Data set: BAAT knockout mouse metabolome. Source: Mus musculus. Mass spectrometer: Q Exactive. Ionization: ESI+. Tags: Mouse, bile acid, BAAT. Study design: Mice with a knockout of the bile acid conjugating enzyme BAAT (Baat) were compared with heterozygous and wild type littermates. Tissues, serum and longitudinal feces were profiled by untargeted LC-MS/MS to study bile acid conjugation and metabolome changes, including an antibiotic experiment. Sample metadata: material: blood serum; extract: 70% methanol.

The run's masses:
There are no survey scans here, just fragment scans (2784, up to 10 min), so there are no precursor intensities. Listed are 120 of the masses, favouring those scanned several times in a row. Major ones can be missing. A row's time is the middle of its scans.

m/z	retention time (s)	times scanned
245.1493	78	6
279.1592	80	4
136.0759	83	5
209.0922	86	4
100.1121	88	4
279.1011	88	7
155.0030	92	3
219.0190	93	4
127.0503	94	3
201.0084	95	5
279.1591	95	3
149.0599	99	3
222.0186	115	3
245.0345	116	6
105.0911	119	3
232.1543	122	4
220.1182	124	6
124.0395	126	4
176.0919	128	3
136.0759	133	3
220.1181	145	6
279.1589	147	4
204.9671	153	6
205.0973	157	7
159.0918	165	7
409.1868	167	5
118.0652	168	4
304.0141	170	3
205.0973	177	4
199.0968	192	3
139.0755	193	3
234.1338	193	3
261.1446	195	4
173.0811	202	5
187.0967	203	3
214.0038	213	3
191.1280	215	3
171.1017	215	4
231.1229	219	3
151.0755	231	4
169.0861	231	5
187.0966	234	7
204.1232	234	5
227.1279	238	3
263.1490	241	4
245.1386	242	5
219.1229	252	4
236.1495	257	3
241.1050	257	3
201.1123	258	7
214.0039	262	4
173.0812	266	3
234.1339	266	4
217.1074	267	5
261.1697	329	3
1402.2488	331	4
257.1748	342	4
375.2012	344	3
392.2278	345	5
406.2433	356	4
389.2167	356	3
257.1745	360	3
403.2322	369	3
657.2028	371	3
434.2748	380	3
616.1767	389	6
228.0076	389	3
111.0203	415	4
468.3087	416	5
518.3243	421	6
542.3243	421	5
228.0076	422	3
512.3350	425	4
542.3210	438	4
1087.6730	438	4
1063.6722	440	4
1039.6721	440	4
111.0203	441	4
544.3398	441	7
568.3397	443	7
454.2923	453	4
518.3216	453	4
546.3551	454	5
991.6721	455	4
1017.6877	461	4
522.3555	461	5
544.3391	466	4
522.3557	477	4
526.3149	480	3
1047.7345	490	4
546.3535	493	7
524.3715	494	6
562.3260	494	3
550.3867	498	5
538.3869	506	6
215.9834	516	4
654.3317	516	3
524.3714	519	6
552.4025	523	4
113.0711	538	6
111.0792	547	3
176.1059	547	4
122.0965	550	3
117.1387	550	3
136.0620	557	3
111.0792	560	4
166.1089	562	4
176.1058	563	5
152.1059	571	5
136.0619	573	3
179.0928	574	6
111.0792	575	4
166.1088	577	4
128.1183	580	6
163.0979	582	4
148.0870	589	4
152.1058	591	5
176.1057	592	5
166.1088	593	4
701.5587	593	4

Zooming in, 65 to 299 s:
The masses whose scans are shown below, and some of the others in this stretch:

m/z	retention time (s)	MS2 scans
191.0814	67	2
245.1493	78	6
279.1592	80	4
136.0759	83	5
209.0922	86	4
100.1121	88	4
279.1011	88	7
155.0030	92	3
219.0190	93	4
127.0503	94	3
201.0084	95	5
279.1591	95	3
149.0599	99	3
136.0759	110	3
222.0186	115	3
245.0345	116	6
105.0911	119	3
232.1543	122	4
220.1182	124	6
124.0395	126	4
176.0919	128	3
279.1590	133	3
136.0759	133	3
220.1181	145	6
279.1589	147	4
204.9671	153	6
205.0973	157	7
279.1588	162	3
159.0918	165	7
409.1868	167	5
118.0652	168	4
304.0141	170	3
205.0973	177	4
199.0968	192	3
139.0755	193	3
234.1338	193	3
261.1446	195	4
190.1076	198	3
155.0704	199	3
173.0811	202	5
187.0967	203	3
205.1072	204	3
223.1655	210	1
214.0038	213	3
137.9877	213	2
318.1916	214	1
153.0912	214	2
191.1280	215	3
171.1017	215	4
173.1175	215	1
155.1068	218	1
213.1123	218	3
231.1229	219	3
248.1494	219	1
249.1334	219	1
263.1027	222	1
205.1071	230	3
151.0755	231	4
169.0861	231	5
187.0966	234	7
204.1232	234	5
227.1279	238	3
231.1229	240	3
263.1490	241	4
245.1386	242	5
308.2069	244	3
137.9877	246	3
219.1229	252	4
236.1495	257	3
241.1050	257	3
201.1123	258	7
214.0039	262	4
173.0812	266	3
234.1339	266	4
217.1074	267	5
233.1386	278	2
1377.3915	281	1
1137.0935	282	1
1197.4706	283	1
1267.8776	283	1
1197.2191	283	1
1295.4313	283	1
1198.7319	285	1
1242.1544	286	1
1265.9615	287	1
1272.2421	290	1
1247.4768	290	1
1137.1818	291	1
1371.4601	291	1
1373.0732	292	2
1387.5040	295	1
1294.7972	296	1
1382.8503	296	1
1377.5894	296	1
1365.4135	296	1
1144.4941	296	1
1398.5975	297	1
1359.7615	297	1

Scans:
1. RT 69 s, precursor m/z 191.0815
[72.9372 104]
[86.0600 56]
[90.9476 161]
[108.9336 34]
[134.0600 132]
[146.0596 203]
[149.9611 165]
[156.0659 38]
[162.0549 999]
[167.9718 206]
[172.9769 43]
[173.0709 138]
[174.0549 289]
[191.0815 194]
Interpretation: Likely formula C10H10N2O2 ([M+H]+, ion C10H11N2O2+). Estimated probability 0.84.
Peak formulas, by exact mass:
  86.0600 = C4H8NO+
  134.0600 = C8H8NO+ loss of C2H3NO
  146.0596 = C9H8NO+ loss of CH3NO
  162.0549 = C9H8NO2+ loss of CH3N
  173.0709 = C10H9N2O+ loss of H2O
  174.0549 = C10H8NO2+ loss of NH3
  191.0815 = C10H11N2O2+ (precursor)

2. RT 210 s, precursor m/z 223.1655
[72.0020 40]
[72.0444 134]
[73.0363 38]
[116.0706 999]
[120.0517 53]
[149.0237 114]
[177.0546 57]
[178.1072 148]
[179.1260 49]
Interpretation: Likely formula C9H19NO4 ([M+NH4]+, ion C9H23N2O4+). Estimated probability 0.96.
Peak formulas, by exact mass:
  72.0444 = C3H6NO+
  116.0706 = C5H10NO2+
  178.1072 = C7H16NO4+ loss of C2H7N
Structure candidates for C9H19NO4 [M+NH4]+, most likely first:
  CCOCCOCCOC(=O)N(C)C (in silico) (0.14)
  not listed (0.86)

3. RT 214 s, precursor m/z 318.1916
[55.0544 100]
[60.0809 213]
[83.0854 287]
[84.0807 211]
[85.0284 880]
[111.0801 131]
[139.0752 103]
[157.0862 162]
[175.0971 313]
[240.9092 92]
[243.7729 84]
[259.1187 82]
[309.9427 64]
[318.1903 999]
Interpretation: Level 3: CAR 8:1;O2 | C15H27NO6 | [M+H]+. Only the carbons, unsaturation and extra oxygens of the chain are known.
Peak formulas, by exact mass:
  55.0544 = C4H7+
  60.0809 = C3H10N+
  83.0854 = C6H11+
  84.0807 = C5H10N+
  85.0284 = C4H5O2+
  111.0801 = C7H11O+
  139.0752 = C8H11O2+
  157.0862 = C8H13O3+
  175.0971 = C8H15O4+
  318.1903 = C15H28NO6+ (precursor)

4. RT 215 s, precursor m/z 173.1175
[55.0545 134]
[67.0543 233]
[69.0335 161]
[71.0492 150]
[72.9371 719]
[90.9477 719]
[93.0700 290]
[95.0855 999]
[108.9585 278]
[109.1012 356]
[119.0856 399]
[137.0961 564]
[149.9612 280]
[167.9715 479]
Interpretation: Ion formula C9H17O3+; adduct and structure open. Estimated probability 0.98.
Peak formulas, by exact mass:
  55.0545 = C4H7+
  67.0543 = C5H7+
  69.0335 = C4H5O+
  71.0492 = C4H7O+
  93.0700 = C7H9+
  95.0855 = C7H11+ loss of C2H6O3
  109.1012 = C8H13+ loss of CH2O2 + H2O
  119.0856 = C9H11+ loss of 3 H2O
  137.0961 = C9H13O+ loss of 2 H2O

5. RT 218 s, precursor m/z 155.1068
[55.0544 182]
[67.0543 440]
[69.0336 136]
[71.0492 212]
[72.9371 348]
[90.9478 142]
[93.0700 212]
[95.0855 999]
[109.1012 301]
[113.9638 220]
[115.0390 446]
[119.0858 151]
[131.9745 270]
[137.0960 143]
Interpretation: Ion formula C9H15O2+; adduct and structure open. Estimated probability 1.00.
Peak formulas, by exact mass:
  55.0544 = C4H7+
  67.0543 = C5H7+ loss of C4H8O2
  69.0336 = C4H5O+ loss of C5H10O
  71.0492 = C4H7O+ loss of C5H8O
  93.0700 = C7H9+ loss of C2H6O2
  95.0855 = C7H11+ loss of C2H4O2
  109.1012 = C8H13+ loss of CH2O2
  119.0858 = C9H11+ loss of 2 H2O
  137.0960 = C9H13O+ loss of H2O

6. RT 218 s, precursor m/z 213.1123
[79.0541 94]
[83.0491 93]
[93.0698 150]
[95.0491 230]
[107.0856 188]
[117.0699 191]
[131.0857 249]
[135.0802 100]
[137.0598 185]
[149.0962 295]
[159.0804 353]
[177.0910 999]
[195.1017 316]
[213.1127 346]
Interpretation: Ion formula C11H17O4+; adduct and structure open. Estimated probability 1.00.
Peak formulas, by exact mass:
  79.0541 = C6H7+
  83.0491 = C5H7O+
  93.0698 = C7H9+
  95.0491 = C6H7O+
  107.0856 = C8H11+
  117.0699 = C9H9+
  131.0857 = C10H11+
  135.0802 = C9H11O+ loss of C2H6O3
  137.0598 = C8H9O2+ loss of C3H8O2
  149.0962 = C10H13O+ loss of CH2O2 + H2O
  159.0804 = C11H11O+ loss of 3 H2O
  177.0910 = C11H13O2+ loss of 2 H2O
  195.1017 = C11H15O3+ loss of H2O
  213.1127 = C11H17O4+ (precursor)

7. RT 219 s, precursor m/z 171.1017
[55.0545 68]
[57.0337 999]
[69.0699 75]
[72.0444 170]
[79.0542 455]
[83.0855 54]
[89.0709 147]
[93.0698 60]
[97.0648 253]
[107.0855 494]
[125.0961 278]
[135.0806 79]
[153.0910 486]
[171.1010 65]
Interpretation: Ion formula C9H15O3+; adduct and structure open. Estimated probability 1.00.
Peak formulas, by exact mass:
  55.0545 = C4H7+
  57.0337 = C3H5O+
  69.0699 = C5H9+
  79.0542 = C6H7+ loss of C3H8O3
  83.0855 = C6H11+ loss of C3H4O3
  93.0698 = C7H9+ loss of C2H6O3
  97.0648 = C6H9O+ loss of C3H6O2
  107.0855 = C8H11+ loss of CH2O2 + H2O
  125.0961 = C8H13O+ loss of CH2O2
  135.0806 = C9H11O+ loss of 2 H2O
  153.0910 = C9H13O2+ loss of H2O
  171.1010 = C9H15O3+ (precursor)

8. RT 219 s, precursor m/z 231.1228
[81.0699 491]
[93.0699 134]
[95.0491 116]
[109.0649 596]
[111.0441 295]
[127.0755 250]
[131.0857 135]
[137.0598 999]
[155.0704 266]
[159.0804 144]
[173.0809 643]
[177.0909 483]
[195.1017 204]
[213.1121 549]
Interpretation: Likely formula C11H18O5 ([M+H]+, ion C11H19O5+). Estimated probability 0.86.
Peak formulas, by exact mass:
  81.0699 = C6H9+
  93.0699 = C7H9+
  95.0491 = C6H7O+
  109.0649 = C7H9O+
  111.0441 = C6H7O2+
  127.0755 = C7H11O2+
  131.0857 = C10H11+
  137.0598 = C8H9O2+
  155.0704 = C8H11O3+ loss of C3H8O2
  159.0804 = C11H11O+
  173.0809 = C8H13O4+ loss of C3H6O
  177.0909 = C11H13O2+ loss of 3 H2O
  195.1017 = C11H15O3+ loss of 2 H2O
  213.1121 = C11H17O4+ loss of H2O

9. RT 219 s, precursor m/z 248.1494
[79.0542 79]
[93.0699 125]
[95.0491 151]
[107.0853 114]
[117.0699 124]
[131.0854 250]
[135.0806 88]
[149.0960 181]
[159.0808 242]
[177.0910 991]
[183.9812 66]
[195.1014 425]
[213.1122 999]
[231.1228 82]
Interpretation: Comes out with scan 8, and together they fit one molecule, C11H18O5, as [M+H]+ there and [M+NH4]+ here. So this ion is probably C11H22NO5+.
Peak formulas, by exact mass:
  79.0542 = C6H7+
  93.0699 = C7H9+
  95.0491 = C6H7O+
  107.0853 = C8H11+
  117.0699 = C9H9+
  131.0854 = C10H11+
  135.0806 = C9H11O+
  149.0960 = C10H13O+
  159.0808 = C11H11O+
  177.0910 = C11H13O2+
  195.1014 = C11H15O3+ loss of 2 H2O + NH3
  213.1122 = C11H17O4+ loss of H2O + NH3
  231.1228 = C11H19O5+ loss of NH3

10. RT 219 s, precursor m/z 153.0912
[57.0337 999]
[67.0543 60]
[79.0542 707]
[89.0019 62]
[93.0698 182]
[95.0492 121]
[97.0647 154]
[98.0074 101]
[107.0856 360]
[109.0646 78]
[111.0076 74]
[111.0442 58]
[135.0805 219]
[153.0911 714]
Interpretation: Ion formula C9H13O2+; adduct and structure open. Estimated probability 1.00.
Peak formulas, by exact mass:
  57.0337 = C3H5O+ loss of C6H8O
  67.0543 = C5H7+ loss of C4H6O2
  79.0542 = C6H7+ loss of C3H6O2
  93.0698 = C7H9+ loss of C2H4O2
  95.0492 = C6H7O+ loss of C3H6O
  97.0647 = C6H9O+ loss of C3H4O
  107.0856 = C8H11+ loss of CH2O2
  109.0646 = C7H9O+ loss of C2H4O
  111.0442 = C6H7O2+ loss of C3H6
  135.0805 = C9H11O+ loss of H2O
  153.0911 = C9H13O2+ (precursor)

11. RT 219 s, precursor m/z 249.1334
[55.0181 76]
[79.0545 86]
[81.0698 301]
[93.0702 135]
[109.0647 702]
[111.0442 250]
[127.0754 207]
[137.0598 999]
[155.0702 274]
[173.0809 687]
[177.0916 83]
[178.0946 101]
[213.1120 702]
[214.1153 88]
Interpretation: Likely formula C11H20O6 ([M+H]+, ion C11H21O6+). Estimated probability 0.92.
Peak formulas, by exact mass:
  55.0181 = C3H3O+
  79.0545 = C6H7+
  81.0698 = C6H9+
  93.0702 = C7H9+
  109.0647 = C7H9O+
  111.0442 = C6H7O2+
  127.0754 = C7H11O2+
  137.0598 = C8H9O2+
  155.0702 = C8H11O3+
  173.0809 = C8H13O4+ loss of C3H8O2
  177.0916 = C11H13O2+
  213.1120 = C11H17O4+ loss of 2 H2O

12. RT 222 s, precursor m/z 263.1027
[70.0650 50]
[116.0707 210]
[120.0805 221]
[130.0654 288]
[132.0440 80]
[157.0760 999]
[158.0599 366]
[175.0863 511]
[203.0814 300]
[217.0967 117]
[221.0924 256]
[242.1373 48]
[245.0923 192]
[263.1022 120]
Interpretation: Likely formula C13H14N2O4 ([M+H]+, ion C13H15N2O4+). Estimated probability 0.99.
Peak formulas, by exact mass:
  70.0650 = C4H8N+
  116.0707 = C5H10NO2+
  130.0654 = C9H8N+
  132.0440 = C8H6NO+
  157.0760 = C10H9N2+
  158.0599 = C10H8NO+
  175.0863 = C10H11N2O+ loss of C3H4O3
  203.0814 = C11H11N2O2+ loss of C2H4O2
  217.0967 = C12H13N2O2+ loss of CH2O2
  221.0924 = C11H13N2O3+ loss of C2H2O
  245.0923 = C13H13N2O3+ loss of H2O
  263.1022 = C13H15N2O4+ (precursor)
Structure candidates for C13H14N2O4 [M+H]+, most likely first:
  CC(=O)N1C(C(=O)O)CC2(O)c3ccccc3NC12 (0.40)
  2-acetamido-3-(2-oxo-1,3-dihydroindol-3-yl)propanoic acid, CC(=O)NC(CC1C(=O)Nc2ccccc21)C(=O)O (0.16)
  not listed (0.44)

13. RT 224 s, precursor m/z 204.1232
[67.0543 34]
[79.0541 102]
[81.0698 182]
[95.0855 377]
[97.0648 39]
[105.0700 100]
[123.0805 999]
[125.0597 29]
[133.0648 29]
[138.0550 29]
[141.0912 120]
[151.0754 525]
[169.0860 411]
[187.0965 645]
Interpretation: Ion formula C9H18NO4+; adduct and structure open. Estimated probability 1.00.
Peak formulas, by exact mass:
  79.0541 = C6H7+
  81.0698 = C6H9+
  95.0855 = C7H11+
  105.0700 = C8H9+
  123.0805 = C8H11O+
  141.0912 = C8H13O2+ loss of CH5NO2
  151.0754 = C9H11O2+ loss of 2 H2O + NH3
  169.0860 = C9H13O3+ loss of H2O + NH3
  187.0965 = C9H15O4+ loss of NH3

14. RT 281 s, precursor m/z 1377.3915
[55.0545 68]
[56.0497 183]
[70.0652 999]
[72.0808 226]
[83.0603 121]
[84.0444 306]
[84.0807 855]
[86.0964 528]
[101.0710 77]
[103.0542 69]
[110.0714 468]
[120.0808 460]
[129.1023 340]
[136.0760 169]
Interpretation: Low-mass fragments fit 136.0760 C8H10NO+, 129.1023 C6H13N2O+, 110.0714 C5H8N3+, 103.0542 C8H7+, 101.0710 C4H9N2O+, 86.0964 C5H12N+, 84.0807 C5H10N+, 84.0444 C4H6NO+, 83.0603 C4H7N2+, 72.0808 C4H10N+, 70.0652 C4H8N+, 56.0497 C3H6N+, 55.0545 C4H7+. Possible markers: 136.0760 (tyrosine immonium), 110.0714 (histidine immonium), 86.0964 (leucine or isoleucine immonium).

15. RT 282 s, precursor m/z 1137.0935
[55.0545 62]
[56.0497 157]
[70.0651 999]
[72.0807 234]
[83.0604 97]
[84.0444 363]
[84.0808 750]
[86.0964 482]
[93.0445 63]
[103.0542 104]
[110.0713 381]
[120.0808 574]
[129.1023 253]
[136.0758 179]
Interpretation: Low-mass fragments fit 136.0758 C8H10NO+, 129.1023 C6H13N2O+, 110.0713 C5H8N3+, 103.0542 C8H7+, 93.0445 C5H5N2+, 86.0964 C5H12N+, 84.0808 C5H10N+, 84.0444 C4H6NO+, 83.0604 C4H7N2+, 72.0807 C4H10N+, 70.0651 C4H8N+, 56.0497 C3H6N+, 55.0545 C4H7+. Possible markers: 136.0758 (tyrosine immonium), 110.0713 (histidine immonium), 86.0964 (leucine or isoleucine immonium).

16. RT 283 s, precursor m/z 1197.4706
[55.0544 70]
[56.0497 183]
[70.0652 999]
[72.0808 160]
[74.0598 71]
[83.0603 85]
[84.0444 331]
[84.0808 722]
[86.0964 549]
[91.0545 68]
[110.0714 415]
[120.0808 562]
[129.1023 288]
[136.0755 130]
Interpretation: Low-mass fragments fit 136.0755 C8H10NO+, 129.1023 C6H13N2O+, 110.0714 C5H8N3+, 91.0545 C7H7+, 86.0964 C5H12N+, 84.0808 C5H10N+, 84.0444 C4H6NO+, 83.0603 C4H7N2+, 74.0598 C3H8NO+, 72.0808 C4H10N+, 70.0652 C4H8N+, 56.0497 C3H6N+, 55.0544 C4H7+. Possible markers: 110.0714 (histidine immonium), 86.0964 (leucine or isoleucine immonium), 84.0808 (lysine or pipecolate immonium).

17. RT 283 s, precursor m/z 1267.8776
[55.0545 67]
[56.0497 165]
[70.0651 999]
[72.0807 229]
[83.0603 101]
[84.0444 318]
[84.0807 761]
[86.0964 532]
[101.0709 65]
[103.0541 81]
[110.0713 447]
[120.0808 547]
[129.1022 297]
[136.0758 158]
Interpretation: Low-mass fragments fit 136.0758 C8H10NO+, 129.1022 C6H13N2O+, 110.0713 C5H8N3+, 103.0541 C8H7+, 101.0709 C4H9N2O+, 86.0964 C5H12N+, 84.0807 C5H10N+, 84.0444 C4H6NO+, 83.0603 C4H7N2+, 72.0807 C4H10N+, 70.0651 C4H8N+, 56.0497 C3H6N+, 55.0545 C4H7+. Possible markers: 136.0758 (tyrosine immonium), 110.0713 (histidine immonium), 86.0964 (leucine or isoleucine immonium).

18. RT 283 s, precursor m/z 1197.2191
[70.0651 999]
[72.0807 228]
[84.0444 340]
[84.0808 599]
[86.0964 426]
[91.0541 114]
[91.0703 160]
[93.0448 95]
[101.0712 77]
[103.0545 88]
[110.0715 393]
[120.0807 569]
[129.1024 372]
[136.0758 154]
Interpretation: Low-mass fragments fit 136.0758 C8H10NO+, 129.1024 C6H13N2O+, 110.0715 C5H8N3+, 103.0545 C8H7+, 101.0712 C4H9N2O+, 93.0448 C5H5N2+, 91.0541 C7H7+, 86.0964 C5H12N+, 84.0808 C5H10N+, 84.0444 C4H6NO+, 72.0807 C4H10N+, 70.0651 C4H8N+. Possible markers: 136.0758 (tyrosine immonium), 110.0715 (histidine immonium), 86.0964 (leucine or isoleucine immonium).

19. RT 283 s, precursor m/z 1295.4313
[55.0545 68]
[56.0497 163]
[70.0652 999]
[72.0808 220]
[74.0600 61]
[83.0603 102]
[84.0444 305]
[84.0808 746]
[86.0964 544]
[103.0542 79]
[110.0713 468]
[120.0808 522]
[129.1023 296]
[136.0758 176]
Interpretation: Low-mass fragments fit 136.0758 C8H10NO+, 129.1023 C6H13N2O+, 110.0713 C5H8N3+, 103.0542 C8H7+, 86.0964 C5H12N+, 84.0808 C5H10N+, 84.0444 C4H6NO+, 83.0603 C4H7N2+, 74.0600 C3H8NO+, 72.0808 C4H10N+, 70.0652 C4H8N+, 56.0497 C3H6N+, 55.0545 C4H7+. Possible markers: 136.0758 (tyrosine immonium), 110.0713 (histidine immonium), 86.0964 (leucine or isoleucine immonium).

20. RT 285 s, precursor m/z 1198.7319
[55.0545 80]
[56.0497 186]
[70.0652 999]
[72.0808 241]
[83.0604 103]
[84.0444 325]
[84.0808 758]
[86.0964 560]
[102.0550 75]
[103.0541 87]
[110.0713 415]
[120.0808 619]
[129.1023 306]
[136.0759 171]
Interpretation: Low-mass fragments fit 136.0759 C8H10NO+, 129.1023 C6H13N2O+, 110.0713 C5H8N3+, 103.0541 C8H7+, 102.0550 C4H8NO2+, 86.0964 C5H12N+, 84.0808 C5H10N+, 84.0444 C4H6NO+, 83.0604 C4H7N2+, 72.0808 C4H10N+, 70.0652 C4H8N+, 56.0497 C3H6N+, 55.0545 C4H7+. Possible markers: 136.0759 (tyrosine immonium), 110.0713 (histidine immonium), 86.0964 (leucine or isoleucine immonium).

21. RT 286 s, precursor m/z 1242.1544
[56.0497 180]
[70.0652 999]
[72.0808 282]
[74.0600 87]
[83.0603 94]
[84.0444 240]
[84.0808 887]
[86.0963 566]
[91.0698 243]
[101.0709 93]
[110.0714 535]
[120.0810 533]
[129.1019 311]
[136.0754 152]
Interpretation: Low-mass fragments fit 136.0754 C8H10NO+, 129.1019 C6H13N2O+, 110.0714 C5H8N3+, 101.0709 C4H9N2O+, 86.0963 C5H12N+, 84.0808 C5H10N+, 84.0444 C4H6NO+, 83.0603 C4H7N2+, 74.0600 C3H8NO+, 72.0808 C4H10N+, 70.0652 C4H8N+, 56.0497 C3H6N+. Possible markers: 136.0754 (tyrosine immonium), 110.0714 (histidine immonium), 86.0963 (leucine or isoleucine immonium).

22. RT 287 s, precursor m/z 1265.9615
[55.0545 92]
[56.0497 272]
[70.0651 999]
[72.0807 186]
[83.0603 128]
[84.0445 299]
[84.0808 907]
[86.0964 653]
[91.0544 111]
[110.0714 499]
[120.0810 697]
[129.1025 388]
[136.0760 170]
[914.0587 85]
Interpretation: Low-mass fragments fit 136.0760 C8H10NO+, 129.1025 C6H13N2O+, 110.0714 C5H8N3+, 91.0544 C7H7+, 86.0964 C5H12N+, 84.0808 C5H10N+, 84.0445 C4H6NO+, 83.0603 C4H7N2+, 72.0807 C4H10N+, 70.0651 C4H8N+, 56.0497 C3H6N+, 55.0545 C4H7+. Possible markers: 136.0760 (tyrosine immonium), 110.0714 (histidine immonium), 86.0964 (leucine or isoleucine immonium).

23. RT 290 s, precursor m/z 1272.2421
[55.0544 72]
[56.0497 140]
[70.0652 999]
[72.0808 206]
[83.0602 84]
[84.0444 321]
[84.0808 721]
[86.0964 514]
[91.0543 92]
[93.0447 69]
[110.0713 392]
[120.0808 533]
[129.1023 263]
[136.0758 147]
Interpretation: Low-mass fragments fit 136.0758 C8H10NO+, 129.1023 C6H13N2O+, 110.0713 C5H8N3+, 93.0447 C5H5N2+, 91.0543 C7H7+, 86.0964 C5H12N+, 84.0808 C5H10N+, 84.0444 C4H6NO+, 83.0602 C4H7N2+, 72.0808 C4H10N+, 70.0652 C4H8N+, 56.0497 C3H6N+, 55.0544 C4H7+. Possible markers: 110.0713 (histidine immonium), 86.0964 (leucine or isoleucine immonium), 84.0808 (lysine or pipecolate immonium).

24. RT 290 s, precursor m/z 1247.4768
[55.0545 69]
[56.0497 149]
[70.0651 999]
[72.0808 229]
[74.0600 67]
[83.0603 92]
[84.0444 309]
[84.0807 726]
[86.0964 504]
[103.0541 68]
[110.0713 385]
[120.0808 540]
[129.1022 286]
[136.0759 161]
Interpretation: Low-mass fragments fit 136.0759 C8H10NO+, 129.1022 C6H13N2O+, 110.0713 C5H8N3+, 103.0541 C8H7+, 86.0964 C5H12N+, 84.0807 C5H10N+, 84.0444 C4H6NO+, 83.0603 C4H7N2+, 74.0600 C3H8NO+, 72.0808 C4H10N+, 70.0651 C4H8N+, 56.0497 C3H6N+, 55.0545 C4H7+. Possible markers: 136.0759 (tyrosine immonium), 110.0713 (histidine immonium), 86.0964 (leucine or isoleucine immonium).

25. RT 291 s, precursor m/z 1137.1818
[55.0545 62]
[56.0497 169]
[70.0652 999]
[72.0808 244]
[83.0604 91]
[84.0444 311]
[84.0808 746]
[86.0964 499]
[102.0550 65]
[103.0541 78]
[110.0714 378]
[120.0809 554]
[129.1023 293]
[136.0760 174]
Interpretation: Low-mass fragments fit 136.0760 C8H10NO+, 129.1023 C6H13N2O+, 110.0714 C5H8N3+, 103.0541 C8H7+, 102.0550 C4H8NO2+, 86.0964 C5H12N+, 84.0808 C5H10N+, 84.0444 C4H6NO+, 83.0604 C4H7N2+, 72.0808 C4H10N+, 70.0652 C4H8N+, 56.0497 C3H6N+, 55.0545 C4H7+. Possible markers: 136.0760 (tyrosine immonium), 110.0714 (histidine immonium), 86.0964 (leucine or isoleucine immonium).

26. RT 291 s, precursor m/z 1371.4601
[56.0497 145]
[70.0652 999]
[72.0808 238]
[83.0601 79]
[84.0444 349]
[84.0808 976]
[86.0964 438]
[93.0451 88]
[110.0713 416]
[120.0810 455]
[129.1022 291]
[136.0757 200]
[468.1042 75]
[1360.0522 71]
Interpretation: Low-mass fragments fit 136.0757 C8H10NO+, 129.1022 C6H13N2O+, 110.0713 C5H8N3+, 93.0451 C5H5N2+, 86.0964 C5H12N+, 84.0808 C5H10N+, 84.0444 C4H6NO+, 83.0601 C4H7N2+, 72.0808 C4H10N+, 70.0652 C4H8N+, 56.0497 C3H6N+. Possible markers: 136.0757 (tyrosine immonium), 110.0713 (histidine immonium), 86.0964 (leucine or isoleucine immonium).

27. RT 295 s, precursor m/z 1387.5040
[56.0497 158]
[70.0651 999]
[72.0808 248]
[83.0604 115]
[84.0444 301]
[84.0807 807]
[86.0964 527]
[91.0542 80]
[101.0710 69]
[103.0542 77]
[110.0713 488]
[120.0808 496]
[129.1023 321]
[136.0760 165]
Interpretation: Low-mass fragments fit 136.0760 C8H10NO+, 129.1023 C6H13N2O+, 110.0713 C5H8N3+, 103.0542 C8H7+, 101.0710 C4H9N2O+, 91.0542 C7H7+, 86.0964 C5H12N+, 84.0807 C5H10N+, 84.0444 C4H6NO+, 83.0604 C4H7N2+, 72.0808 C4H10N+, 70.0651 C4H8N+, 56.0497 C3H6N+. Possible markers: 136.0760 (tyrosine immonium), 110.0713 (histidine immonium), 86.0964 (leucine or isoleucine immonium).

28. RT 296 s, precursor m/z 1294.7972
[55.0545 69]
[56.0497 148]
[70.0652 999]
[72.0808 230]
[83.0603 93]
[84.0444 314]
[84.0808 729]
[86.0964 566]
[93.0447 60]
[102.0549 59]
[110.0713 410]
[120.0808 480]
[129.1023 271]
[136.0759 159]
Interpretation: Low-mass fragments fit 136.0759 C8H10NO+, 129.1023 C6H13N2O+, 110.0713 C5H8N3+, 102.0549 C4H8NO2+, 93.0447 C5H5N2+, 86.0964 C5H12N+, 84.0808 C5H10N+, 84.0444 C4H6NO+, 83.0603 C4H7N2+, 72.0808 C4H10N+, 70.0652 C4H8N+, 56.0497 C3H6N+, 55.0545 C4H7+. Possible markers: 136.0759 (tyrosine immonium), 110.0713 (histidine immonium), 86.0964 (leucine or isoleucine immonium).

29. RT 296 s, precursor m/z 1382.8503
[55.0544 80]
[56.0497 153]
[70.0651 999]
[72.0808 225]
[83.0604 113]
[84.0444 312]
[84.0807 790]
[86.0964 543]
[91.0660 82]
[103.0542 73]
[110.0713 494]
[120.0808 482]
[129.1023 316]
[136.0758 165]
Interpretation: Tentative composition C72H112N13O14+. Another ion of the same compound would help confirm this. Estimated probability 0.73.
Peak formulas, by exact mass:
  55.0544 = C4H7+
  56.0497 = C3H6N+
  70.0651 = C4H8N+
  72.0808 = C4H10N+
  83.0604 = C4H7N2+
  84.0444 = C4H6NO+
  84.0807 = C5H10N+
  86.0964 = C5H12N+
  103.0542 = C8H7+
  110.0713 = C5H8N3+
  129.1023 = C6H13N2O+
  136.0758 = C8H10NO+

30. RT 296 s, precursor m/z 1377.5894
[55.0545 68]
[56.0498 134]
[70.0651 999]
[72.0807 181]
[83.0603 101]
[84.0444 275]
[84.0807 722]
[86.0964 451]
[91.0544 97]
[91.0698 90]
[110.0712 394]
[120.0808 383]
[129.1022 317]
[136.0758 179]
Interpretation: Low-mass fragments fit 136.0758 C8H10NO+, 129.1022 C6H13N2O+, 110.0712 C5H8N3+, 91.0544 C7H7+, 86.0964 C5H12N+, 84.0807 C5H10N+, 84.0444 C4H6NO+, 83.0603 C4H7N2+, 72.0807 C4H10N+, 70.0651 C4H8N+, 56.0498 C3H6N+, 55.0545 C4H7+. Possible markers: 136.0758 (tyrosine immonium), 110.0712 (histidine immonium), 86.0964 (leucine or isoleucine immonium).

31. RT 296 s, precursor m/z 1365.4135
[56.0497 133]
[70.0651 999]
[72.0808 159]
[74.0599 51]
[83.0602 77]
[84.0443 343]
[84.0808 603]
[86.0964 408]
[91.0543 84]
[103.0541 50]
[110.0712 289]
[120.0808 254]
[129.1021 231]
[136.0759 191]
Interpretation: Low-mass fragments fit 136.0759 C8H10NO+, 129.1021 C6H13N2O+, 110.0712 C5H8N3+, 103.0541 C8H7+, 91.0543 C7H7+, 86.0964 C5H12N+, 84.0808 C5H10N+, 84.0443 C4H6NO+, 83.0602 C4H7N2+, 74.0599 C3H8NO+, 72.0808 C4H10N+, 70.0651 C4H8N+, 56.0497 C3H6N+. Possible markers: 136.0759 (tyrosine immonium), 110.0712 (histidine immonium), 86.0964 (leucine or isoleucine immonium).

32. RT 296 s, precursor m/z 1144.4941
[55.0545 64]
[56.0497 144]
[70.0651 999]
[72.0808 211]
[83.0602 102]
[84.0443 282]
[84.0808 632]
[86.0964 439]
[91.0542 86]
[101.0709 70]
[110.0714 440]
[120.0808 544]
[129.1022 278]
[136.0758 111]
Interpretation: Low-mass fragments fit 136.0758 C8H10NO+, 129.1022 C6H13N2O+, 110.0714 C5H8N3+, 101.0709 C4H9N2O+, 91.0542 C7H7+, 86.0964 C5H12N+, 84.0808 C5H10N+, 84.0443 C4H6NO+, 83.0602 C4H7N2+, 72.0808 C4H10N+, 70.0651 C4H8N+, 56.0497 C3H6N+, 55.0545 C4H7+. Possible markers: 110.0714 (histidine immonium), 86.0964 (leucine or isoleucine immonium), 84.0808 (lysine or pipecolate immonium).

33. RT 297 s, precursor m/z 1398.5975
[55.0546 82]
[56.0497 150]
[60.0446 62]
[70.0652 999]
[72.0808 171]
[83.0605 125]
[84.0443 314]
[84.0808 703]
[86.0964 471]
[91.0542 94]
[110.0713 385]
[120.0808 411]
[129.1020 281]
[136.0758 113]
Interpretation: Low-mass fragments fit 136.0758 C8H10NO+, 129.1020 C6H13N2O+, 110.0713 C5H8N3+, 91.0542 C7H7+, 86.0964 C5H12N+, 84.0808 C5H10N+, 84.0443 C4H6NO+, 83.0605 C4H7N2+, 72.0808 C4H10N+, 70.0652 C4H8N+, 60.0446 C2H6NO+, 56.0497 C3H6N+, 55.0546 C4H7+. Possible markers: 110.0713 (histidine immonium), 86.0964 (leucine or isoleucine immonium), 84.0808 (lysine or pipecolate immonium).

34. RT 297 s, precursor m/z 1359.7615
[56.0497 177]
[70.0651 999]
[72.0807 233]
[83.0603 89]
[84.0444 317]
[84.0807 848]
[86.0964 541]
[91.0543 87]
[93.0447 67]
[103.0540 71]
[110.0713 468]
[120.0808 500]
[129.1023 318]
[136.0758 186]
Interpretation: Low-mass fragments fit 136.0758 C8H10NO+, 129.1023 C6H13N2O+, 110.0713 C5H8N3+, 103.0540 C8H7+, 93.0447 C5H5N2+, 91.0543 C7H7+, 86.0964 C5H12N+, 84.0807 C5H10N+, 84.0444 C4H6NO+, 83.0603 C4H7N2+, 72.0807 C4H10N+, 70.0651 C4H8N+, 56.0497 C3H6N+. Possible markers: 136.0758 (tyrosine immonium), 110.0713 (histidine immonium), 86.0964 (leucine or isoleucine immonium).

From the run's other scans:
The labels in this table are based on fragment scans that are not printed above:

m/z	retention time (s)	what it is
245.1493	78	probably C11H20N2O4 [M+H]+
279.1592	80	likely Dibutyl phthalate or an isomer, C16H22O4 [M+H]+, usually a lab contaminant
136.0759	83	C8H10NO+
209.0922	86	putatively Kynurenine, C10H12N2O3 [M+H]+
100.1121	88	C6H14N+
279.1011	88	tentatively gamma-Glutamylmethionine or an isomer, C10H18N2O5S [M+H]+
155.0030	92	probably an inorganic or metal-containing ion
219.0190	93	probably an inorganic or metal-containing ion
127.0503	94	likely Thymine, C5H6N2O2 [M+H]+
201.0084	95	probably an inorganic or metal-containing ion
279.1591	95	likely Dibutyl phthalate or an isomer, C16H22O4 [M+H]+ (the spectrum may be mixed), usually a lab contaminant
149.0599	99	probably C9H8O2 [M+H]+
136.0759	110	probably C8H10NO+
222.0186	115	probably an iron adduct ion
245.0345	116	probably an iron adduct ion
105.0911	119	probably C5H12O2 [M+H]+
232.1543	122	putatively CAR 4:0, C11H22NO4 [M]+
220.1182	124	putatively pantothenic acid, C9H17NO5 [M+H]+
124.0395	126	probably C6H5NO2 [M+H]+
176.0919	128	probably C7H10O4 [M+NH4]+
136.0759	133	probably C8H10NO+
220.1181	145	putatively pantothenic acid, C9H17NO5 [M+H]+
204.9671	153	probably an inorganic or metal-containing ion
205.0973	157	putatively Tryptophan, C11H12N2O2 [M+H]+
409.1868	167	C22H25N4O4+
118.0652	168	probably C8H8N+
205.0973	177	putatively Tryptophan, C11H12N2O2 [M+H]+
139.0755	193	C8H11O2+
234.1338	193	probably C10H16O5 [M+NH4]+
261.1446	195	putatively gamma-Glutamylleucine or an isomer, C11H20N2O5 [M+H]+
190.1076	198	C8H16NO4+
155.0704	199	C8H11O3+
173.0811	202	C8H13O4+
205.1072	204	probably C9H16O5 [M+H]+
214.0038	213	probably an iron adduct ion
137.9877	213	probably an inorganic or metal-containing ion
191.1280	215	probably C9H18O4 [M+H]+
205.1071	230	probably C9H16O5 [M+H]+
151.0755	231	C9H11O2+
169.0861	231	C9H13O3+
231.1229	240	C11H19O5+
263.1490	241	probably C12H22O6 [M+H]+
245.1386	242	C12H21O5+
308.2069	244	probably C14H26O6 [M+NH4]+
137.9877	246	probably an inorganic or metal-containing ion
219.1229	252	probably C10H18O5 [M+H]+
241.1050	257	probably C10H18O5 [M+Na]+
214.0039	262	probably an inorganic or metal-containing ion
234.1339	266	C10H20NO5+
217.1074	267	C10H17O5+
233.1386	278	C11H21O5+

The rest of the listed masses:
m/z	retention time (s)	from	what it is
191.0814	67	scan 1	probably C10H10N2O2 [M+H]+
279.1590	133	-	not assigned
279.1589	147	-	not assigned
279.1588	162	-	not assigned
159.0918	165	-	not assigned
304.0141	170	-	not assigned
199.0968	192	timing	probably [M+H-H2O]+ of the molecule that gives 234.1338 (C10H16O5)
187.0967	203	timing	probably [M+H-H2O]+ of the molecule that gives 205.1072 (C9H16O5)
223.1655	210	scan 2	probably C9H19NO4 [M+NH4]+
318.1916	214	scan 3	CAR 8:1;O2, C15H27NO6 [M+H]+
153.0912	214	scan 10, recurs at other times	C9H13O2+ (perhaps background, or a peak's tail)
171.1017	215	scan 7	C9H15O3+
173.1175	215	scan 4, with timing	probably [M+H-H2O]+ of the molecule that gives 191.1280 (C9H18O4)
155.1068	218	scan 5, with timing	probably [M+H-2H2O]+ of the molecule that gives 191.1280 (C9H18O4)
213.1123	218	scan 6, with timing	probably [M+H-H2O]+ of the molecule that gives 248.1494 (C11H18O5)
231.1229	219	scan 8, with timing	probably [M+H]+ of the molecule that gives 248.1494 (C11H18O5)
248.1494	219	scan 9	probably C11H18O5 [M+NH4]+
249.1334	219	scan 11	probably C11H20O6 [M+H]+
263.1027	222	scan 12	probably C13H14N2O4 [M+H]+
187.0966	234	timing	probably [M+H-H2O]+ of the molecule that gives 205.1071 (C9H16O5)
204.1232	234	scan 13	C9H18NO4+
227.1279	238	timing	probably [M+H-2H2O]+ of the molecule that gives 263.1490 (C12H22O6)
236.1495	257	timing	probably [M+NH4]+ of the molecule that gives 219.1229 (C10H18O5)
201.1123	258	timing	probably [M+H-H2O]+ of the molecule that gives 241.1050 (C10H18O5)
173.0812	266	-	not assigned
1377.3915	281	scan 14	not assigned
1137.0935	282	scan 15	not assigned
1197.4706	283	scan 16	not assigned
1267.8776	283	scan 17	not assigned
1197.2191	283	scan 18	not assigned
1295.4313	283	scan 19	not assigned
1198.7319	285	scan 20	not assigned
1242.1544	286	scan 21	not assigned
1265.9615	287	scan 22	not assigned
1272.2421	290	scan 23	not assigned
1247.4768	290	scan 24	not assigned
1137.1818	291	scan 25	not assigned
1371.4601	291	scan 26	not assigned
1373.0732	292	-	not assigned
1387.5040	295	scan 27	not assigned
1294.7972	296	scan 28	not assigned
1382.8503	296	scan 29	tentatively C72H112N13O14+
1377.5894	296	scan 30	not assigned
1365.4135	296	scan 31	not assigned
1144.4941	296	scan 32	not assigned
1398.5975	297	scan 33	not assigned
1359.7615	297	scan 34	not assigned

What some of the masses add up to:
- At 193 s, 2 masses probably come from one molecule, C10H16O5: 234.1338 [M+NH4]+ and 199.0968 [M+H-H2O]+.
- At 204 s, 2 masses probably come from one molecule, C9H16O5: 205.1072 [M+H]+ and 187.0967 [M+H-H2O]+.
- At 215 s, 3 masses probably come from one molecule, C9H18O4: 191.1280 [M+H]+, 173.1175 [M+H-H2O]+ and 155.1068 [M+H-2H2O]+.
- At 219 s, 3 masses probably come from one molecule, C11H18O5: 248.1494 [M+NH4]+, 231.1229 [M+H]+ and 213.1123 [M+H-H2O]+.
- At 230 s, 2 masses probably come from one molecule, C9H16O5: 205.1071 [M+H]+ and 187.0966 [M+H-H2O]+.
- At 241 s, 2 masses probably come from one molecule, C12H22O6: 263.1490 [M+H]+ and 227.1279 [M+H-2H2O]+.
- At 252 s, 2 masses probably come from one molecule, C10H18O5: 219.1229 [M+H]+ and 236.1495 [M+NH4]+.
- At 257 s, 2 masses probably come from one molecule, C10H18O5: 241.1050 [M+Na]+ and 201.1123 [M+H-H2O]+.